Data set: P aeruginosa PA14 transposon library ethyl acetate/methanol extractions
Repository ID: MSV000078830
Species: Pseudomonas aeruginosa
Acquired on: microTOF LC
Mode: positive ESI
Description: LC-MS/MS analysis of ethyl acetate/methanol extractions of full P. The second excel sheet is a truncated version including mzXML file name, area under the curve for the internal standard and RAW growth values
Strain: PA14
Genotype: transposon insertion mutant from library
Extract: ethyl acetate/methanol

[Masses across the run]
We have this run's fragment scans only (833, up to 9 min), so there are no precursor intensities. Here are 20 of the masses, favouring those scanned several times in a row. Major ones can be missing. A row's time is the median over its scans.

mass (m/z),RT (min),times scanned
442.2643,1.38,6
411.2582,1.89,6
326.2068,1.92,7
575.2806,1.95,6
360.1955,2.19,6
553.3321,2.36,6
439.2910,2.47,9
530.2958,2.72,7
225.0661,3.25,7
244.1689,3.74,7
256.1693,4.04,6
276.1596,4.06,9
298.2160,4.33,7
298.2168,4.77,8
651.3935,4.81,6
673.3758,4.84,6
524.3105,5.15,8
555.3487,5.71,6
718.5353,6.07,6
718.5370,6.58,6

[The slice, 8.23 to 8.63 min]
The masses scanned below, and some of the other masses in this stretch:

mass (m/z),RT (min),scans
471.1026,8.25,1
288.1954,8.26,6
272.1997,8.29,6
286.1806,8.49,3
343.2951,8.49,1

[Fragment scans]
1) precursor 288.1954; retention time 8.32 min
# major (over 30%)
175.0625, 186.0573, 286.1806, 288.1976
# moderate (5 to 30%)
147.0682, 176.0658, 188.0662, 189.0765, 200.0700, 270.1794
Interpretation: The ion is C18H26NO2+.

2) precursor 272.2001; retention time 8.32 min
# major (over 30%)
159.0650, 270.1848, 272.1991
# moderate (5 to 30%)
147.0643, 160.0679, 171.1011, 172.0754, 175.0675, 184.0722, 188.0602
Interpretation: Tentative composition C18H26NO+. This scan alone may not settle the call.

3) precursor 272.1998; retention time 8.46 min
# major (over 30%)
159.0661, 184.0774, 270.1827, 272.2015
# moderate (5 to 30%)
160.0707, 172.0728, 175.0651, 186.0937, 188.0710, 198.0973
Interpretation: Tentative composition C18H26NO+. This scan alone may not settle the call.

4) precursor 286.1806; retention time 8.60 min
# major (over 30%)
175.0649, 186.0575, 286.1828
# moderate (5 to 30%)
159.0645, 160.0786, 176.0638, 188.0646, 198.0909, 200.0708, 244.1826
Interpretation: Tentative composition C18H24NO2+. Some main peaks are unassigned, so the spectrum may be mixed.

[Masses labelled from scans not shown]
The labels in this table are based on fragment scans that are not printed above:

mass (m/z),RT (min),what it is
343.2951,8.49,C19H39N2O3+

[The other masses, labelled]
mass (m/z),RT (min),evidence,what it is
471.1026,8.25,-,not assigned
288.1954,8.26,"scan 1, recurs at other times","probably C18H26NO2+ (perhaps background, or a peak's tail)"
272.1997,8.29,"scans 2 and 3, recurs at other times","tentatively C18H26NO+ (perhaps background, or a peak's tail)"
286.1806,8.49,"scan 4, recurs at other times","tentatively C18H24NO2+ (the spectrum may be mixed) (perhaps background, or a peak's tail)"